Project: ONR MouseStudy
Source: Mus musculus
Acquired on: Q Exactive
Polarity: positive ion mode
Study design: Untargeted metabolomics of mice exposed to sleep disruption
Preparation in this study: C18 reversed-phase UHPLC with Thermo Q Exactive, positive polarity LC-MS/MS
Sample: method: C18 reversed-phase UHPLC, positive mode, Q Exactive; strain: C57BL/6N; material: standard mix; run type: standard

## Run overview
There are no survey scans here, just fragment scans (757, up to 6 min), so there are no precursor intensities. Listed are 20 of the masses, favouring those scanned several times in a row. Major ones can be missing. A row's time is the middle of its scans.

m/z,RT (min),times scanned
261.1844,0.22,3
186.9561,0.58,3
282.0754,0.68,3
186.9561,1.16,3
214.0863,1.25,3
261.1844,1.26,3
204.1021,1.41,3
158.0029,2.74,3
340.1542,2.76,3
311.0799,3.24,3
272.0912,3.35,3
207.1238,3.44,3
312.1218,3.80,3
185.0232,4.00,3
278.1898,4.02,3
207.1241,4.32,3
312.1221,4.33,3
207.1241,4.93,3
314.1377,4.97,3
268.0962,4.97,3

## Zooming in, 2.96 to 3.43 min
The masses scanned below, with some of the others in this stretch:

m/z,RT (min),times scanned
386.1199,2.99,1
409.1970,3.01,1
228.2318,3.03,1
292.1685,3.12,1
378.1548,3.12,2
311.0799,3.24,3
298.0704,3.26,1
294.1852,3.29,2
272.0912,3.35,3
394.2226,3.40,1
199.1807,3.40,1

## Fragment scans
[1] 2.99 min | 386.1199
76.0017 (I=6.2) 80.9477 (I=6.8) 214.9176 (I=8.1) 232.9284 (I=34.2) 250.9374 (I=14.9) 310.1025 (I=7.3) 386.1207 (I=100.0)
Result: Tentative composition C18H21NNaO7+. This ion alone may not settle the call.

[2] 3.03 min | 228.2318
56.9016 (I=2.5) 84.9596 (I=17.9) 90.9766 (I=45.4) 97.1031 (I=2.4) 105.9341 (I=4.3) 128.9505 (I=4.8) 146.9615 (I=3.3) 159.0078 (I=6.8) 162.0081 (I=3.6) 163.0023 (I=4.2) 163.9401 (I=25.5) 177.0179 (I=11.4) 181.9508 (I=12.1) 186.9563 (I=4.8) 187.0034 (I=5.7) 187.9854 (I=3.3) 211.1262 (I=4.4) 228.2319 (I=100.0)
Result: Tentative composition C14H30NO+. The call may need more than this one scan. Much of the strong signal is not assigned to this ion.

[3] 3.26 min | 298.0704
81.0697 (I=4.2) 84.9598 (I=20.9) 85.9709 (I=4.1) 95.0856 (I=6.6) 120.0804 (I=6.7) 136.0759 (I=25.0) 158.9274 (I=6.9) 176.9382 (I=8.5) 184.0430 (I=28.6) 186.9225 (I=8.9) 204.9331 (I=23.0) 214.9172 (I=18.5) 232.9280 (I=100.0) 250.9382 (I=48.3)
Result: By mass alone: 136.0759 C8H10NO+, 95.0856 C7H11+.

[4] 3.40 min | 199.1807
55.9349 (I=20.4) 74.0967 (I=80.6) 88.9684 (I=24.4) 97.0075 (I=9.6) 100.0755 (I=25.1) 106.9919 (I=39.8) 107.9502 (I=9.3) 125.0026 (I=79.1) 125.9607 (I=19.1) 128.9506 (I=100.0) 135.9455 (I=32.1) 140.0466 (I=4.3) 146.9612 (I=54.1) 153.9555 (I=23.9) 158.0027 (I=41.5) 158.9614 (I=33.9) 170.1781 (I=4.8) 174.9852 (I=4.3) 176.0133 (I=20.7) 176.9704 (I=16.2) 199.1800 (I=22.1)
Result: Tentative composition C11H23N2O+. The call may need more than this one scan. Much of the strong signal is not assigned to this ion.

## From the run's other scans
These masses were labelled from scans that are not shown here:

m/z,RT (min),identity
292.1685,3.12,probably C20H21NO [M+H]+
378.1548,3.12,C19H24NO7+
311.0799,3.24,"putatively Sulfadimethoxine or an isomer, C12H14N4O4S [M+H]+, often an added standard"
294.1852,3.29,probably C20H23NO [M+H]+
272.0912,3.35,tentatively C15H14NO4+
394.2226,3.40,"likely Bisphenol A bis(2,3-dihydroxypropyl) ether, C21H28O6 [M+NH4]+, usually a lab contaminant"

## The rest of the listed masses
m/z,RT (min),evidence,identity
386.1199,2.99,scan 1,tentatively C18H21NNaO7+
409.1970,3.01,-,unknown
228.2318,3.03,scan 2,tentatively C14H30NO+ (the spectrum may be mixed)
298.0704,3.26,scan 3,unknown
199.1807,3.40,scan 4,tentatively C11H23N2O+ (the spectrum may be mixed)